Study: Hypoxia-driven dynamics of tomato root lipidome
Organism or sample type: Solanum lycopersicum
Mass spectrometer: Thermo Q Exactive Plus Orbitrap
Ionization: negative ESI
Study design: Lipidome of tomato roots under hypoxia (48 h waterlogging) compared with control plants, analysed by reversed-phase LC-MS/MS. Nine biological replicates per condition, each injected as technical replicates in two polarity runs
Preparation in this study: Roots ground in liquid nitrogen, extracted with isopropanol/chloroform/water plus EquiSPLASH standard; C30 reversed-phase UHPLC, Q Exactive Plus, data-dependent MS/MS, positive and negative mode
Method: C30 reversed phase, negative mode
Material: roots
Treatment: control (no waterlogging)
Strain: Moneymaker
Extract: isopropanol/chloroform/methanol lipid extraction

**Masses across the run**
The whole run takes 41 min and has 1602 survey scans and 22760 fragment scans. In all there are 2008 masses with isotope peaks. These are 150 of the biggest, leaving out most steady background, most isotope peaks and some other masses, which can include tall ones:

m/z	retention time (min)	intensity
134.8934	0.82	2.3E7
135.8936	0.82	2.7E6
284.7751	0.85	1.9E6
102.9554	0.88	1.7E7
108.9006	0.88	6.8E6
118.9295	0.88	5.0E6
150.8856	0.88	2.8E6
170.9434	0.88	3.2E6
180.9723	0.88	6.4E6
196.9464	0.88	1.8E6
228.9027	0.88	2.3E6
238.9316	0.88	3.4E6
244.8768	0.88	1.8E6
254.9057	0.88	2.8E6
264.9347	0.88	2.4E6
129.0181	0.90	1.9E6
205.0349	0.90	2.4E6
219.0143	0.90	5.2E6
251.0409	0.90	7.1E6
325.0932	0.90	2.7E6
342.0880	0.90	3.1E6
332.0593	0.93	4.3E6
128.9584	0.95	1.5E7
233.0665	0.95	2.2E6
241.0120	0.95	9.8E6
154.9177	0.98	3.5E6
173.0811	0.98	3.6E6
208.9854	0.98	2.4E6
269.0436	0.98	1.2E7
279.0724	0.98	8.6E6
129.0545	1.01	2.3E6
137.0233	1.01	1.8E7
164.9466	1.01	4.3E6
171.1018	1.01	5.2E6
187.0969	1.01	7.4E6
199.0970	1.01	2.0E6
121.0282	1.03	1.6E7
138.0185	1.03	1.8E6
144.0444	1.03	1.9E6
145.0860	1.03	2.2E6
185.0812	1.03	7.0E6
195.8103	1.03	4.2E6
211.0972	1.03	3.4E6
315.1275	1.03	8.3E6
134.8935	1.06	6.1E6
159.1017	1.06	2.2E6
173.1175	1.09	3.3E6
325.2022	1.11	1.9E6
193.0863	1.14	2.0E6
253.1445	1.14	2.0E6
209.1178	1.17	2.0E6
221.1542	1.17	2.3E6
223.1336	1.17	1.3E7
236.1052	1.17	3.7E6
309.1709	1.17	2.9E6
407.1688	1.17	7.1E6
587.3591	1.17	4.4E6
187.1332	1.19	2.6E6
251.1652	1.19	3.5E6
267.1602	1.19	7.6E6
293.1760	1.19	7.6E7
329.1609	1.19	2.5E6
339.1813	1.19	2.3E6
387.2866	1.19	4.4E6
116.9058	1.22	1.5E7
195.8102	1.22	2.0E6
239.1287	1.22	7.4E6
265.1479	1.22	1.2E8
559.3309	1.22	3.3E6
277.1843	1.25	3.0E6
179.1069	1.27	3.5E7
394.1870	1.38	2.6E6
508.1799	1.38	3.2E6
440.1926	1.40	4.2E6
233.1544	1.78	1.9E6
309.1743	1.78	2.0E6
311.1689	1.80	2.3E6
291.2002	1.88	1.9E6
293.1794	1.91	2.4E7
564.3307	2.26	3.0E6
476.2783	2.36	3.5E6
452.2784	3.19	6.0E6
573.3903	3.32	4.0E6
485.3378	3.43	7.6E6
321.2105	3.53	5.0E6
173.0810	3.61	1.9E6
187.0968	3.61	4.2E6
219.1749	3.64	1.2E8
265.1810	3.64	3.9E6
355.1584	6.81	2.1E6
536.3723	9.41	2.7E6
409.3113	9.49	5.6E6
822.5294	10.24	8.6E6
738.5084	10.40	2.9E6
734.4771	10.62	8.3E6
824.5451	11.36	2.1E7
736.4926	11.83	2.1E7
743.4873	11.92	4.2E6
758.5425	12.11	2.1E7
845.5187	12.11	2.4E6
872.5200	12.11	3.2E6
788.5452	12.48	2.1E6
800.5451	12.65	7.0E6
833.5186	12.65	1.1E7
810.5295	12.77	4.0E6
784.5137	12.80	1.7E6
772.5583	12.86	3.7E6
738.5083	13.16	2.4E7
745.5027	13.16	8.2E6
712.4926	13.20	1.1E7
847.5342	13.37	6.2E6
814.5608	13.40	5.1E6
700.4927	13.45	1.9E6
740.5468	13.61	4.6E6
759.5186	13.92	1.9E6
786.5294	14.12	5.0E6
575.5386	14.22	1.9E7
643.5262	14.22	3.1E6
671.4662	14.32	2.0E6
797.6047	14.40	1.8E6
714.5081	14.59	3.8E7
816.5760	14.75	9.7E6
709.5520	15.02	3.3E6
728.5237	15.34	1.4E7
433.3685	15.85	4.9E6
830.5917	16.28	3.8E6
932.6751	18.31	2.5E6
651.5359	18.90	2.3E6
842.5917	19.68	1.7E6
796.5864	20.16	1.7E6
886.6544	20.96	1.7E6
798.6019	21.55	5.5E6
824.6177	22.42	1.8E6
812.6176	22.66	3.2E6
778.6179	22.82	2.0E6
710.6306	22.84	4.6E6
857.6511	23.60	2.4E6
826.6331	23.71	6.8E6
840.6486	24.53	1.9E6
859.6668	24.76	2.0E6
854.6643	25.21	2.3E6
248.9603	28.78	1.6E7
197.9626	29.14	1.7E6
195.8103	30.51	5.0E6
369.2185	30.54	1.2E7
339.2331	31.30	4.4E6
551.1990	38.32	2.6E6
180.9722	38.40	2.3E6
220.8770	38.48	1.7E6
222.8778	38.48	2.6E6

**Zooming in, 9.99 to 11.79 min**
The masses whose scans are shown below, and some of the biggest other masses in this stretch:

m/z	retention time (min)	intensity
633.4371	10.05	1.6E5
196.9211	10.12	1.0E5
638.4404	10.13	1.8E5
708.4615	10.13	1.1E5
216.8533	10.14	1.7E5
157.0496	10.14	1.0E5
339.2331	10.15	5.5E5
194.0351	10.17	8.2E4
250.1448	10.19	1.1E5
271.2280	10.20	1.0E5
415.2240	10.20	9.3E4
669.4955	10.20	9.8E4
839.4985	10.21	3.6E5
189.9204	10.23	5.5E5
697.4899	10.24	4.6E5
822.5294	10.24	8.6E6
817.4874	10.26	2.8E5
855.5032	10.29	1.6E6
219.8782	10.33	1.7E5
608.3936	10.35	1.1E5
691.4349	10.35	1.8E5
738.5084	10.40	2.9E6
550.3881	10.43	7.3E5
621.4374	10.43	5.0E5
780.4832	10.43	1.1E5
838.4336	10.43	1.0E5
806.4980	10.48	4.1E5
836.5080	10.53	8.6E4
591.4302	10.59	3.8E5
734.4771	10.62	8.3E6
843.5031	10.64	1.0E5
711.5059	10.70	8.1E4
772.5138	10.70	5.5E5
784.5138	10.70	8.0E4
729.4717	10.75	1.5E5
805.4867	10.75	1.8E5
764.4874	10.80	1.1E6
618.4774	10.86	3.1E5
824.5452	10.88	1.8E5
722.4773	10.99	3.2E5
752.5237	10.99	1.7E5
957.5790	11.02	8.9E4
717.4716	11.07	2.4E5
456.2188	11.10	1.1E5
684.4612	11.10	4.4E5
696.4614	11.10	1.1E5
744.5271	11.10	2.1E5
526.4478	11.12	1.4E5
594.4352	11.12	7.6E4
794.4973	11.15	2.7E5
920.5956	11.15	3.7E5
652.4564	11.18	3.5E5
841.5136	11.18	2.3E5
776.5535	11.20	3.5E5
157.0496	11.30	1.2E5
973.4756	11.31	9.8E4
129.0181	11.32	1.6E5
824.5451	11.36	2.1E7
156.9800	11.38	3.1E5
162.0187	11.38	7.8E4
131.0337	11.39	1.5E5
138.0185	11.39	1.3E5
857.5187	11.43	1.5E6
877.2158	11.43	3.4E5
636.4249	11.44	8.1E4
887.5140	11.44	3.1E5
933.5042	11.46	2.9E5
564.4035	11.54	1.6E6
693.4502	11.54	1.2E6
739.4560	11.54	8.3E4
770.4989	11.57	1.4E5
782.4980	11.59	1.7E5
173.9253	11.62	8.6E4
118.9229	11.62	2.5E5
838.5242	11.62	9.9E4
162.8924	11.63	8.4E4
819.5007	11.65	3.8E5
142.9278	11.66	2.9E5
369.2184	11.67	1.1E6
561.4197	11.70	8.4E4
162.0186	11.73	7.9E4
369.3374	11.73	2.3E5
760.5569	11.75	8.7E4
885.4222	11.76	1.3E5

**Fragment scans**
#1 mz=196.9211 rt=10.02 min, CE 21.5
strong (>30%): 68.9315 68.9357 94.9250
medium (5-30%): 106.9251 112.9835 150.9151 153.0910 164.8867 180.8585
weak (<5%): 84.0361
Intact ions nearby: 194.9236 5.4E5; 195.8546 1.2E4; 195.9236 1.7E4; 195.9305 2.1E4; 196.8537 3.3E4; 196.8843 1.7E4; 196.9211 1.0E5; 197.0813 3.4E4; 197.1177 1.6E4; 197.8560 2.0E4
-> Reads as inorganic or metal-containing ion.

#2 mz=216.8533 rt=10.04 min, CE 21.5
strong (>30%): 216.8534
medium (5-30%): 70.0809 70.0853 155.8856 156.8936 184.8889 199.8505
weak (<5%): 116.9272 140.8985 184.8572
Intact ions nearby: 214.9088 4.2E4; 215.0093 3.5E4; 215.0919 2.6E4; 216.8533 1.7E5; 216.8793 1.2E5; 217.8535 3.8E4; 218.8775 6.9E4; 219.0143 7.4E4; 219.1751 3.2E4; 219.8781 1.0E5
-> Reads as inorganic or metal-containing ion.

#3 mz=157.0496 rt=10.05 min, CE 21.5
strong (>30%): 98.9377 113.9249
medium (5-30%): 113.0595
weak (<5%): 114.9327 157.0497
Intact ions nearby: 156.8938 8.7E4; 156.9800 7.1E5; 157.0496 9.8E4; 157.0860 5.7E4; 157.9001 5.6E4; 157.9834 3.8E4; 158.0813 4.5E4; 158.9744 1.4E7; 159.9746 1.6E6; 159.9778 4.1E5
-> Reads as inorganic or metal-containing ion. The spectrum may be mixed.

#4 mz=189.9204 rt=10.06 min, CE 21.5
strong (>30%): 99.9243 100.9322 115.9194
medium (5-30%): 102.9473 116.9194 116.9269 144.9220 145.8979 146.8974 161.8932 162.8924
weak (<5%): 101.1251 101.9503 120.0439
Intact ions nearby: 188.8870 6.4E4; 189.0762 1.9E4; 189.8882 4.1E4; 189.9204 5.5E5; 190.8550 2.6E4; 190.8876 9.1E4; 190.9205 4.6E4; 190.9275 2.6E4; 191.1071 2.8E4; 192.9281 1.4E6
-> Reads as inorganic or metal-containing ion.

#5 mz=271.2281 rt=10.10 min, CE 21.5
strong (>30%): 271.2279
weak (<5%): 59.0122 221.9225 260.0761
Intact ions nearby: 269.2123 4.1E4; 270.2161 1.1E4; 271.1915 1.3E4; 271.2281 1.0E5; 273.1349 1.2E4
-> Tentative composition C16H31O3-.

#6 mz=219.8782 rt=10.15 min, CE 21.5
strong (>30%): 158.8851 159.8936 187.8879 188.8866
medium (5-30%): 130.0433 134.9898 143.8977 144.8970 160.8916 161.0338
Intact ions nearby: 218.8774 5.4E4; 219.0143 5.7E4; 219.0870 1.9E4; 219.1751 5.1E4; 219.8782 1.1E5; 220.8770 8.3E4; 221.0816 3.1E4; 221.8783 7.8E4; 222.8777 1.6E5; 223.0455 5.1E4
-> Reads as inorganic or metal-containing ion.

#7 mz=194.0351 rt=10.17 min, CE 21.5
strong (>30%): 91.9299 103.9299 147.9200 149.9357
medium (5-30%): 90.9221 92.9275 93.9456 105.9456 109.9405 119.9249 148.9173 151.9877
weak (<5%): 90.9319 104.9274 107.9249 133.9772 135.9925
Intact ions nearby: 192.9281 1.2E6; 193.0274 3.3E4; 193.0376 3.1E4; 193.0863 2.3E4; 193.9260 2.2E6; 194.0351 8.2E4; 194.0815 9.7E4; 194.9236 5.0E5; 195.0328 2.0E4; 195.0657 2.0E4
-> Reads as inorganic or metal-containing ion. The spectrum may be mixed.

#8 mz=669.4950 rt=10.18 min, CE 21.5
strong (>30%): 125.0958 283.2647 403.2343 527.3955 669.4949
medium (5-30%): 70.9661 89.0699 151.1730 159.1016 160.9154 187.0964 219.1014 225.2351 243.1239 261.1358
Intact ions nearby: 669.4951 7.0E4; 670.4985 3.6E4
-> Ion formula C38H69O9-; adduct and structure open. Class: Fatty Acyls.
Peak formulas, by exact mass:
- 243.1239: C12H19O5-
- 283.2647: C18H35O2-
- 403.2343: C20H35O8-
- 527.3955: C30H55O7-
- 669.4949: precursor

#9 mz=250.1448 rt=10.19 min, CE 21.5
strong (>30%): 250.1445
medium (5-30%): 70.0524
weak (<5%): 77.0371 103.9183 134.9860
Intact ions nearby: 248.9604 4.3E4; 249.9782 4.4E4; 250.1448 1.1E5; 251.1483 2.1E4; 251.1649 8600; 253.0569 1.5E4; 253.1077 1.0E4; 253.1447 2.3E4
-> Reads as inorganic or metal-containing ion. This scan alone may not settle the call.

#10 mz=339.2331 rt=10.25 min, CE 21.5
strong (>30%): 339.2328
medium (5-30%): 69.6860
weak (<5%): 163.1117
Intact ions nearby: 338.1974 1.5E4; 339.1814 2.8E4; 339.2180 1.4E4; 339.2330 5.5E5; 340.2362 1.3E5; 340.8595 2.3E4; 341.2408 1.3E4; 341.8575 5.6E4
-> Ion formula C23H31O2-; adduct and structure open. This scan alone may not settle the call.

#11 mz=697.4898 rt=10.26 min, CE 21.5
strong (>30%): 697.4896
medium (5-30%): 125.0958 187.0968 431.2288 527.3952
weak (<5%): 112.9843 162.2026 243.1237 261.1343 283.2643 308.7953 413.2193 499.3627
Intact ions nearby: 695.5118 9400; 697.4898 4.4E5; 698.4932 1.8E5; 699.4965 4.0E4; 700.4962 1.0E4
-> Tentative composition C39H69O10-.
Peak formulas, by exact mass:
- 187.0968: C9H15O4-
- 243.1237: C12H19O5-
- 261.1343: C12H21O6-
- 283.2643: C18H35O2-
- 431.2288: C21H35O9-
- 499.3627: C28H51O7-
- 527.3952: C30H55O7-
- 697.4896: precursor

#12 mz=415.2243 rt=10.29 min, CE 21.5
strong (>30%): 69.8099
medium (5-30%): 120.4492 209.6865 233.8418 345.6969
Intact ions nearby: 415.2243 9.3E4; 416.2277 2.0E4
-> Tentative composition C23H31N2O5-. Another ion of the same compound would help confirm this. Much of the strong signal is not assigned to this ion.

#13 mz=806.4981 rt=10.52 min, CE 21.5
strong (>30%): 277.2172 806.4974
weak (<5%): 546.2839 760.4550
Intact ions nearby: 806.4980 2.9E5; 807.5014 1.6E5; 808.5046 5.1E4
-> Likely the lipid PS 38:6 (C44H74NO10P, [M-H]-).
Peak formulas, by exact mass:
- 277.2172: C18H29O2-
- 806.4974: precursor

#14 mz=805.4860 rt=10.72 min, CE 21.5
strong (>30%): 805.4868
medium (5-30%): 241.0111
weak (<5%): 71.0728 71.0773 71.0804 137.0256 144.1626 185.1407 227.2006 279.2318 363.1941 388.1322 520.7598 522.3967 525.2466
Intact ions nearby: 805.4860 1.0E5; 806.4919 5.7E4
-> [M-H]- of PI 14:0_18:2, C41H75O13P (rule-based lipid annotation).
Peak formulas, by exact mass:
- 227.2006: C14H27O2-
- 241.0111: C6H10O8P-
- 363.1941: C17H32O6P-
- 388.1322: C24H20O5-•
- 525.2466: C23H42O11P-
- 805.4868: precursor

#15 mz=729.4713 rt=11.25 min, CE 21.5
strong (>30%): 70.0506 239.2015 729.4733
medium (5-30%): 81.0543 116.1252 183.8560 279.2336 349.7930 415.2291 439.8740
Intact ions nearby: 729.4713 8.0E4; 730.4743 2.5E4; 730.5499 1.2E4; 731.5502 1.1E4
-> Tentative composition C39H70O10P-.
Peak formulas, by exact mass:
- 239.2015: C15H27O2-
- 279.2336: C18H31O2-
- 729.4733: precursor

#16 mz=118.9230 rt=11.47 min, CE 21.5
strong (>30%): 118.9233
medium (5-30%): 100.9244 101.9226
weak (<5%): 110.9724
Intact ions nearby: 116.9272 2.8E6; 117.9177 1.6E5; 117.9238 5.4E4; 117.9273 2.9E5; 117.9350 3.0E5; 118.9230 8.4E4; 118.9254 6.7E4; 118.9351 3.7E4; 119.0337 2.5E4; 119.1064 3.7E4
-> Reads as inorganic or metal-containing ion. This scan alone may not settle the call. The spectrum may be mixed.

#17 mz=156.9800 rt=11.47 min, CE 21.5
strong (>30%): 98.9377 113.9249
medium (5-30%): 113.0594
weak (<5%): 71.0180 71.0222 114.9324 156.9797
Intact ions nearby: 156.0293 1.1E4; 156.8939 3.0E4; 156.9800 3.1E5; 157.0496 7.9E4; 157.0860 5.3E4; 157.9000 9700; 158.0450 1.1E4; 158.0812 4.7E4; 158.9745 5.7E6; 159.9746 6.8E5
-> Reads as inorganic or metal-containing ion.

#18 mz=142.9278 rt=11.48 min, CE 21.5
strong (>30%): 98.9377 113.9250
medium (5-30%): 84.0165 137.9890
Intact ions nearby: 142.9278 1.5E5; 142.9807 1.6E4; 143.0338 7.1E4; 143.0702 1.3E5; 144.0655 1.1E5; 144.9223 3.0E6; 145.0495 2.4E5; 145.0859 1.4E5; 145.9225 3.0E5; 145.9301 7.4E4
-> Reads as inorganic or metal-containing ion. The spectrum may be mixed.

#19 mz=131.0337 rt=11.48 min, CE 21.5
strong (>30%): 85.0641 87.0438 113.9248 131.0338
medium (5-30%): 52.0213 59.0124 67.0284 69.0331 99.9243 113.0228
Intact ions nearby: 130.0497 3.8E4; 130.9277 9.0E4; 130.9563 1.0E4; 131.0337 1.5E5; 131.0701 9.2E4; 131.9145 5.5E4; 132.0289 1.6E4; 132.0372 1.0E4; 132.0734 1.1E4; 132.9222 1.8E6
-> Mass differences fit CO2 to 87.0438. Formula: undetermined. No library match. The spectrum may be mixed.

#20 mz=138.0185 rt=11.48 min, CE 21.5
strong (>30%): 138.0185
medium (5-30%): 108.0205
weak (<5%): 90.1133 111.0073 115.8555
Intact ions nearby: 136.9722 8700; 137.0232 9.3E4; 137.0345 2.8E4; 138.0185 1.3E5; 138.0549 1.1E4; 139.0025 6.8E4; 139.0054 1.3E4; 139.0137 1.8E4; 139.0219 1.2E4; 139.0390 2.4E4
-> Reads as inorganic or metal-containing ion. This scan alone may not settle the call.

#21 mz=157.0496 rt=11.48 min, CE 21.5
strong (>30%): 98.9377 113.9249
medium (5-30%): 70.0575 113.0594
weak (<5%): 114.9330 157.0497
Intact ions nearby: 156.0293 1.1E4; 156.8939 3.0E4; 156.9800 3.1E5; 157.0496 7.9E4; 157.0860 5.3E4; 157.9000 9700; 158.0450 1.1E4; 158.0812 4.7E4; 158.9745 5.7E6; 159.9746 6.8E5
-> Reads as inorganic or metal-containing ion. The spectrum may be mixed.

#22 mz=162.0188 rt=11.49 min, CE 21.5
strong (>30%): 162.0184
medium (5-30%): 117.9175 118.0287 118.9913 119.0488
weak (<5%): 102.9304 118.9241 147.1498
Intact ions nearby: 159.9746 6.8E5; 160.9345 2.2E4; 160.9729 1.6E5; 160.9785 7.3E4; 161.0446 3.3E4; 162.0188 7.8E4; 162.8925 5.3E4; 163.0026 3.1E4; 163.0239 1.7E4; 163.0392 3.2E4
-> Reads as inorganic or metal-containing ion. This scan alone may not settle the call.

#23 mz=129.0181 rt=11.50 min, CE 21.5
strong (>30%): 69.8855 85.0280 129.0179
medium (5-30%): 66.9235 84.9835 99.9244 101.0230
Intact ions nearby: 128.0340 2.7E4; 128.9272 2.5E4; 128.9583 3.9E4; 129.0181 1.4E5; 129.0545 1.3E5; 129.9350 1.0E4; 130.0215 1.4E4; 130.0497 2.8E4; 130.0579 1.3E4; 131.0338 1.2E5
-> Reads as inorganic or metal-containing ion. The spectrum may be mixed.

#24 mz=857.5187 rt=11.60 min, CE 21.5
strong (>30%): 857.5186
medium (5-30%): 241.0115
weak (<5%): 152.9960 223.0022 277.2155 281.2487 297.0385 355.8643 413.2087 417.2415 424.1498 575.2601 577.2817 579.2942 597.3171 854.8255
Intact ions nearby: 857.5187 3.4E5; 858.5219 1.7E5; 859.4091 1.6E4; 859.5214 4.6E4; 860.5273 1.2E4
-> Likely formula C45H79O13P ([M-H]-, ion C45H78O13P-).
Peak formulas, by exact mass:
- 152.9960: C3H6O5P-
- 223.0022: C6H8O7P-
- 241.0115: C6H10O8P-
- 281.2487: C18H33O2-
- 297.0385: C9H14O9P-
- 413.2087: C21H34O6P-
- 417.2415: C21H38O6P-
- 424.1498: C17H29O10P-•
- 579.2942: C27H48O11P-
- 857.5186: precursor

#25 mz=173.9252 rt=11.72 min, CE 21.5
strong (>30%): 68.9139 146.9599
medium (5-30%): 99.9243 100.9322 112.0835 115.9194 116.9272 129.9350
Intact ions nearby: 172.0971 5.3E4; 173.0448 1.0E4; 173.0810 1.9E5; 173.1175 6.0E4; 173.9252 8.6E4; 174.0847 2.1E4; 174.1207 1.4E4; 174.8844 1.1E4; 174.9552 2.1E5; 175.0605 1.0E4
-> Reads as inorganic or metal-containing ion.

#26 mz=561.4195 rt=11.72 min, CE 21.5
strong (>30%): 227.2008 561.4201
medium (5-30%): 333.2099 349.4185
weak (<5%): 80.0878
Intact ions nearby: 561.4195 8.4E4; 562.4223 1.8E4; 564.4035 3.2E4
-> Tentative composition C31H61O6S-. This scan alone may not settle the call.
Peak formulas, by exact mass:
- 227.2008: C14H27O2-
- 333.2099: C17H33O4S-
- 561.4201: precursor

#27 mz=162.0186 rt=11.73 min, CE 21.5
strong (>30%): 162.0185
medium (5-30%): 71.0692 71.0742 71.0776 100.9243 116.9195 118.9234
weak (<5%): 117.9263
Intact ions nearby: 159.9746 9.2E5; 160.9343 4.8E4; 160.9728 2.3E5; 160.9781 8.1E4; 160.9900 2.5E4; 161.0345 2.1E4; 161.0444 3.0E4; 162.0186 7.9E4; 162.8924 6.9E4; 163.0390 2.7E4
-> Reads as inorganic or metal-containing ion.

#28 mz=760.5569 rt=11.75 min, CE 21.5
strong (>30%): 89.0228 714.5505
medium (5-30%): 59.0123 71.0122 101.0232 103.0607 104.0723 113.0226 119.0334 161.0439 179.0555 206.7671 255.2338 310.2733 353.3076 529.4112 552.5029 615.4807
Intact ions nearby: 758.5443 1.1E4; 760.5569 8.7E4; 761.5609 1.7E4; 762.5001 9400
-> Ion formula C41H78NO11-; adduct and structure open.

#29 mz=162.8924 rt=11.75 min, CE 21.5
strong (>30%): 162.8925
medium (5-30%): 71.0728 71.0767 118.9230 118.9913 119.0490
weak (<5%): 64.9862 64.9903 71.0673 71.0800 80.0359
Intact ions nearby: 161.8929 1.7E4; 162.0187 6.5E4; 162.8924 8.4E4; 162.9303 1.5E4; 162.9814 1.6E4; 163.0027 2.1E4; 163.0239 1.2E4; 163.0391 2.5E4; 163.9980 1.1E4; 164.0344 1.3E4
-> Reads as inorganic or metal-containing ion. This scan alone may not settle the call. The spectrum may be mixed.

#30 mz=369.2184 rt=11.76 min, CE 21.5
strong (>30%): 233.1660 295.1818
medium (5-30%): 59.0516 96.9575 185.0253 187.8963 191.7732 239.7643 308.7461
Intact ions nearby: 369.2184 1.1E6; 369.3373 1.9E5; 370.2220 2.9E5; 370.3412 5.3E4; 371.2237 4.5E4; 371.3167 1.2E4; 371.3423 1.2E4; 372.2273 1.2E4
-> Tentative composition C22H29N2O3-.
Peak formulas, by exact mass:
- 233.1660: C14H21N2O-
- 295.1818: C19H23N2O- (loss of C3H6O2)

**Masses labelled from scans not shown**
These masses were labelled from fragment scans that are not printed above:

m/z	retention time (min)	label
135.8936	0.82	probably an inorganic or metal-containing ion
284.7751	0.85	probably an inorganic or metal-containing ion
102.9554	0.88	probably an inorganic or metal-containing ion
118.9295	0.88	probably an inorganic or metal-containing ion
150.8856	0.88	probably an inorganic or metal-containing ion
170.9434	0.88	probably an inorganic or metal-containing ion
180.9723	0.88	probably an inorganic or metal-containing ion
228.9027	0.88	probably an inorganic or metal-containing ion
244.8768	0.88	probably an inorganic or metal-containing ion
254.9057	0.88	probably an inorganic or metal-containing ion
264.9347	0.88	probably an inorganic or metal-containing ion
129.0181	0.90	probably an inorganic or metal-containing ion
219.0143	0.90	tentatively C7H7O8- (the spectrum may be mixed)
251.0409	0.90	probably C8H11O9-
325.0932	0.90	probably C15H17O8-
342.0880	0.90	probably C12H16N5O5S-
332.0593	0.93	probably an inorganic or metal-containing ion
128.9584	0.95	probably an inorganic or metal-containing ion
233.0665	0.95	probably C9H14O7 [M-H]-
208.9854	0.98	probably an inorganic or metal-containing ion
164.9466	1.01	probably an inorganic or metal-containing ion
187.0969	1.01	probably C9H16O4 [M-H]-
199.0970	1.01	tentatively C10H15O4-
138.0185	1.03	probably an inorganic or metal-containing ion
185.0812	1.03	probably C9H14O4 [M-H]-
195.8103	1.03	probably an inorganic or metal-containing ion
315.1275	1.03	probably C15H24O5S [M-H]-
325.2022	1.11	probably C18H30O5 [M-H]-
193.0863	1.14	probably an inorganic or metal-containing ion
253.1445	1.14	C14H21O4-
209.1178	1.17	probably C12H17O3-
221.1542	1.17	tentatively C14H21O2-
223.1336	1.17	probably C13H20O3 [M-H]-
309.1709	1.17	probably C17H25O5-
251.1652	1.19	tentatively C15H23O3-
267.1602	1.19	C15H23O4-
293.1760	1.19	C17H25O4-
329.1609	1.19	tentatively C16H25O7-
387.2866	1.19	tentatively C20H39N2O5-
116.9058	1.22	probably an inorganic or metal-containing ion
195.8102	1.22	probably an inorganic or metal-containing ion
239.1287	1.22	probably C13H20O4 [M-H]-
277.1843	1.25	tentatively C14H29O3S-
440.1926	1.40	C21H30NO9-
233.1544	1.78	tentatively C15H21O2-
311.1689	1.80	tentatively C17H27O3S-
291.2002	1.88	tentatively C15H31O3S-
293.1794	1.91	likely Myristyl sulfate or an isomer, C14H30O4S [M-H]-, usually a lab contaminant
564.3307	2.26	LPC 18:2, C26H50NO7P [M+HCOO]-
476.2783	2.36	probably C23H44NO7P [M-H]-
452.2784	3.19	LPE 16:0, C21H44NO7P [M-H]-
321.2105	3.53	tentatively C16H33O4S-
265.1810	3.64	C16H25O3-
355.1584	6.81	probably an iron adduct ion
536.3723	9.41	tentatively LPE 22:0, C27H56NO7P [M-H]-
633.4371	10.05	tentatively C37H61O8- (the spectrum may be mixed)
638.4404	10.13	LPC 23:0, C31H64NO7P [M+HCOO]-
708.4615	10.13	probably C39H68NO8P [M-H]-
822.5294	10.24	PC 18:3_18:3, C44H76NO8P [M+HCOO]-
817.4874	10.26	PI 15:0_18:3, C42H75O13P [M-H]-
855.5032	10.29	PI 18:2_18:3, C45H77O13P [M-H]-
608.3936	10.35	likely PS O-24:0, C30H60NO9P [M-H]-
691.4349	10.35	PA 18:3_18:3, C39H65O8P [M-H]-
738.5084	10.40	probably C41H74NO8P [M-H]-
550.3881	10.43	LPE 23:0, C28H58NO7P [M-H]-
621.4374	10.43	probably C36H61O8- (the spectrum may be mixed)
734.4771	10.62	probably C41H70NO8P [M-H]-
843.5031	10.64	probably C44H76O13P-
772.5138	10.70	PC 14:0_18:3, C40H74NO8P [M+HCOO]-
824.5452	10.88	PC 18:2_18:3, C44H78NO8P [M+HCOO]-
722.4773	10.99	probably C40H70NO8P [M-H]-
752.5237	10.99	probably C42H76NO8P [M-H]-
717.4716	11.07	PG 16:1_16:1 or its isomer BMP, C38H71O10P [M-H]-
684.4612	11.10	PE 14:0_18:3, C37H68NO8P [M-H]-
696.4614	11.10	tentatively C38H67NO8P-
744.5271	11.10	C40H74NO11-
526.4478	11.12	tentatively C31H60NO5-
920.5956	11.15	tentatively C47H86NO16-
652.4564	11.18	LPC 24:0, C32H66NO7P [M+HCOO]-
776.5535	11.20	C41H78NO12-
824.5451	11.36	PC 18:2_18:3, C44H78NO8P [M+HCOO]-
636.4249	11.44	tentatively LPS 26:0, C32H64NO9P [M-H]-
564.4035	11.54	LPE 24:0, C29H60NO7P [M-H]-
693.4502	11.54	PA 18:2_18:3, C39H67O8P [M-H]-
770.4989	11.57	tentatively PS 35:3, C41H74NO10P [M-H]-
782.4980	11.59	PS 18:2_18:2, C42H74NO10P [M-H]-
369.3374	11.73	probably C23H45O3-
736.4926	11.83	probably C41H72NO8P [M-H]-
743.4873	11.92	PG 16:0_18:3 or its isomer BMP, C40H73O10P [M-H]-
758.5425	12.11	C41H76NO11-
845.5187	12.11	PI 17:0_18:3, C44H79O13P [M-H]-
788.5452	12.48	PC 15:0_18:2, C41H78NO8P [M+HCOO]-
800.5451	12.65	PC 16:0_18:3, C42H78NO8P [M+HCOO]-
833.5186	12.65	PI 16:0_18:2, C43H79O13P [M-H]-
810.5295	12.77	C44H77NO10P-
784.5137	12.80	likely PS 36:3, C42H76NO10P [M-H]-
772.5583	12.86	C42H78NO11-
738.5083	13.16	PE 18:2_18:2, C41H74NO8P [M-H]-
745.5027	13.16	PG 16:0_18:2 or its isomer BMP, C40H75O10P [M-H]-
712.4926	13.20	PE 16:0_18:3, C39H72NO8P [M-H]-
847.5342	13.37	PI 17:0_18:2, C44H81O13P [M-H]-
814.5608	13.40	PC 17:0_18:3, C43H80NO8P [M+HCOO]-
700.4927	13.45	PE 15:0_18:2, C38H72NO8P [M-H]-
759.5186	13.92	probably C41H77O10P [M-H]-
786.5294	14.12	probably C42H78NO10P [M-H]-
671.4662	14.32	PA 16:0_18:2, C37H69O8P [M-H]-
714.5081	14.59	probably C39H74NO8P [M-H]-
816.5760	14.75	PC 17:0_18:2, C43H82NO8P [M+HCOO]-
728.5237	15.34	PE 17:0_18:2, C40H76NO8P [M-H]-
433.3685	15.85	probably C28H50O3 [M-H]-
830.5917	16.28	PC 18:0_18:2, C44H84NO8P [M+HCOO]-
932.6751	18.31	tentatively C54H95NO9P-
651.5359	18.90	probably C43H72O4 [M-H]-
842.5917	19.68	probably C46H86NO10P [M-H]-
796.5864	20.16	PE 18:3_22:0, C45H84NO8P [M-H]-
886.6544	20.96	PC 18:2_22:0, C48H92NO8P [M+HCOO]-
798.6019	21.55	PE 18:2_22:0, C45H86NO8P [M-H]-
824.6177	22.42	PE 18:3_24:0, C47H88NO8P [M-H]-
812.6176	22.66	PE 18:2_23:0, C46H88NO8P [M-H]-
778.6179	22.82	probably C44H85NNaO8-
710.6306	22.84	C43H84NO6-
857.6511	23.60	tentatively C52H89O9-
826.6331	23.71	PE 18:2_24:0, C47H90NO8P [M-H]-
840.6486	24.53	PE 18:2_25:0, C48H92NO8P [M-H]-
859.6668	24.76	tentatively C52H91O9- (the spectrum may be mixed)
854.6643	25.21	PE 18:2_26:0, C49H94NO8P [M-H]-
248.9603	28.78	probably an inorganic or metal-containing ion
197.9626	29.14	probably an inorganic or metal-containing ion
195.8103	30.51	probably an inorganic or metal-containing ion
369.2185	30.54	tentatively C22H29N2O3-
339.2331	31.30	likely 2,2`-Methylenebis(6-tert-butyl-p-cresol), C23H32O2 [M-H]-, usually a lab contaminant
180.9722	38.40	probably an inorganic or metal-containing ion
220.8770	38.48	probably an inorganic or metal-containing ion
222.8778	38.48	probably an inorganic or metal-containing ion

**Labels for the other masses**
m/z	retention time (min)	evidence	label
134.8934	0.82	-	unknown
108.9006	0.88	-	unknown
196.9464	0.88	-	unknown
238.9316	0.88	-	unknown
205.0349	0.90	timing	probably [M-H]- of the molecule that gives 251.0409 (C7H10O7)
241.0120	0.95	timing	probably [M+Cl]- of the molecule that gives 251.0409 (C7H10O7)
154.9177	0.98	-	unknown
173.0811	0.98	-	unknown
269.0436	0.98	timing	probably [M+Cl]- of the molecule that gives 233.0665 (C9H14O7)
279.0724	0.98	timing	probably [M+HCOO]- of the molecule that gives 233.0665 (C9H14O7)
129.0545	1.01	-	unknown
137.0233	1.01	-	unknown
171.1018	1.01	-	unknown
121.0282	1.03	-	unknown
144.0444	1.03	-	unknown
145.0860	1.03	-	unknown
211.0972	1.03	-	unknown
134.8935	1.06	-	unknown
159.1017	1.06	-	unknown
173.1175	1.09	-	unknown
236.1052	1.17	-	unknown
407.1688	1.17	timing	probably [M+CF3COO]- of the molecule that gives 293.1760 (C17H26O4)
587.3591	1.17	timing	probably [2M-H]- of the molecule that gives 293.1760 (C17H26O4)
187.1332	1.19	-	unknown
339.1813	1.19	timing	probably [M+HCOO]- of the molecule that gives 293.1760 (C17H26O4)
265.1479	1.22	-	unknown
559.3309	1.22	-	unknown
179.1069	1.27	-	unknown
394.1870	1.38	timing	probably [M-H]- of the molecule that gives 440.1926 (C20H29NO7)
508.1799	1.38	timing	probably [M+HCOO+HCOONa]- of the molecule that gives 440.1926 (C20H29NO7)
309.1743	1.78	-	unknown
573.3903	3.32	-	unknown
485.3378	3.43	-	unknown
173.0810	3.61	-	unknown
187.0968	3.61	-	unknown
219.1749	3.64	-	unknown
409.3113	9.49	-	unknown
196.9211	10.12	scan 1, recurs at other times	probably an inorganic or metal-containing ion (perhaps background, or a peak's tail)
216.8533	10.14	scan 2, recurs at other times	probably an inorganic or metal-containing ion (perhaps background, or a peak's tail)
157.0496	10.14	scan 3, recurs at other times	probably an inorganic or metal-containing ion (perhaps background, or a peak's tail)
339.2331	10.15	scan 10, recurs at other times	probably C23H31O2- (perhaps background, or a peak's tail)
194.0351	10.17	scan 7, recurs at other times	probably an inorganic or metal-containing ion (perhaps background, or a peak's tail)
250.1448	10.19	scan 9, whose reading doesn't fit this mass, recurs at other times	unknown (perhaps background, or a peak's tail)
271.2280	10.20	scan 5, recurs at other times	tentatively C16H31O3- (perhaps background, or a peak's tail)
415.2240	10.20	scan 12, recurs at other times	tentatively C23H31N2O5- (the spectrum may be mixed) (perhaps background, or a peak's tail)
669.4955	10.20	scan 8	C38H69O9-
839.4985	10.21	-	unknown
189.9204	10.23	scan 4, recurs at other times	probably an inorganic or metal-containing ion (perhaps background, or a peak's tail)
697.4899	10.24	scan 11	tentatively C39H69O10-
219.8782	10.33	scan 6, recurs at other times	probably an inorganic or metal-containing ion (perhaps background, or a peak's tail)
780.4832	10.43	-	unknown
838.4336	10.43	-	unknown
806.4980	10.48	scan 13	likely PS 38:6, C44H74NO10P [M-H]-
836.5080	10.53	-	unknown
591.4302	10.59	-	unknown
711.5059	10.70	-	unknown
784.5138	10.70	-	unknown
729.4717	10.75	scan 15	tentatively C39H70O10P-
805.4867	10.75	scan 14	PI 14:0_18:2, C41H75O13P [M-H]-
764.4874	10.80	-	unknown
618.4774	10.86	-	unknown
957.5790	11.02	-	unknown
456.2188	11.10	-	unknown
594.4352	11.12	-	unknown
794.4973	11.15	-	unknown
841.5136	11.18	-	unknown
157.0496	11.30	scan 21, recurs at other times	probably an inorganic or metal-containing ion (perhaps background, or a peak's tail)
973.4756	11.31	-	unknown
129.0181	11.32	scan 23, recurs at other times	probably an inorganic or metal-containing ion (perhaps background, or a peak's tail)
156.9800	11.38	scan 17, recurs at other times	probably an inorganic or metal-containing ion (perhaps background, or a peak's tail)
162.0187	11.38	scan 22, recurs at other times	probably an inorganic or metal-containing ion (perhaps background, or a peak's tail)
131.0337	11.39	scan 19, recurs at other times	unknown (perhaps background, or a peak's tail)
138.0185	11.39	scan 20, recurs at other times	probably an inorganic or metal-containing ion (perhaps background, or a peak's tail)
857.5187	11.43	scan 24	probably C45H79O13P [M-H]-
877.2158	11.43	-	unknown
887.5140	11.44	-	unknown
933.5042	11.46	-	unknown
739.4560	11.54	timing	probably [M+HCOO]- of the molecule that gives 693.4502 (PA 18:2_18:3)
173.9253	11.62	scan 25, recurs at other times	probably an inorganic or metal-containing ion (perhaps background, or a peak's tail)
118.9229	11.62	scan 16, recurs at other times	probably an inorganic or metal-containing ion (perhaps background, or a peak's tail)
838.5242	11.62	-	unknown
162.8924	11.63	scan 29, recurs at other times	probably an inorganic or metal-containing ion (perhaps background, or a peak's tail)
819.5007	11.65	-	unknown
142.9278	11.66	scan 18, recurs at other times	probably an inorganic or metal-containing ion (perhaps background, or a peak's tail)
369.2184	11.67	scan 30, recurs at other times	tentatively C22H29N2O3- (perhaps background, or a peak's tail)
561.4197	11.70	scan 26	tentatively C31H61O6S-
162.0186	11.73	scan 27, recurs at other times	probably an inorganic or metal-containing ion (perhaps background, or a peak's tail)
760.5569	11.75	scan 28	probably C41H78NO11-
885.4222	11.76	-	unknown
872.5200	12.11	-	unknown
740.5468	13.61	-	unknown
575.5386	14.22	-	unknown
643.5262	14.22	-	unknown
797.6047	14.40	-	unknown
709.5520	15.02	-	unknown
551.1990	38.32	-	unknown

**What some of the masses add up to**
- At 0.90 min, 3 masses probably come from one molecule, C7H10O7: 251.0409 [M+HCOO]-, 205.0349 [M-H]- and 241.0120 [M+Cl]-.
- At 0.95 min, 3 masses probably come from one molecule, C9H14O7: 233.0665 [M-H]-, 279.0724 [M+HCOO]- and 269.0436 [M+Cl]-.
- At 1.19 min, 4 masses probably come from one molecule, C17H26O4: 293.1760 [M-H]-, 339.1813 [M+HCOO]-, 407.1688 [M+CF3COO]- and 587.3591 [2M-H]-.
- At 1.40 min, 3 masses probably come from one molecule, C20H29NO7: 440.1926 [M+HCOO]-, 394.1870 [M-H]- and 508.1799 [M+HCOO+HCOONa]-.
- At 11.54 min, 2 masses probably come from one molecule, PA 18:2_18:3 (C39H67O8P): 693.4502 [M-H]- and 739.4560 [M+HCOO]-.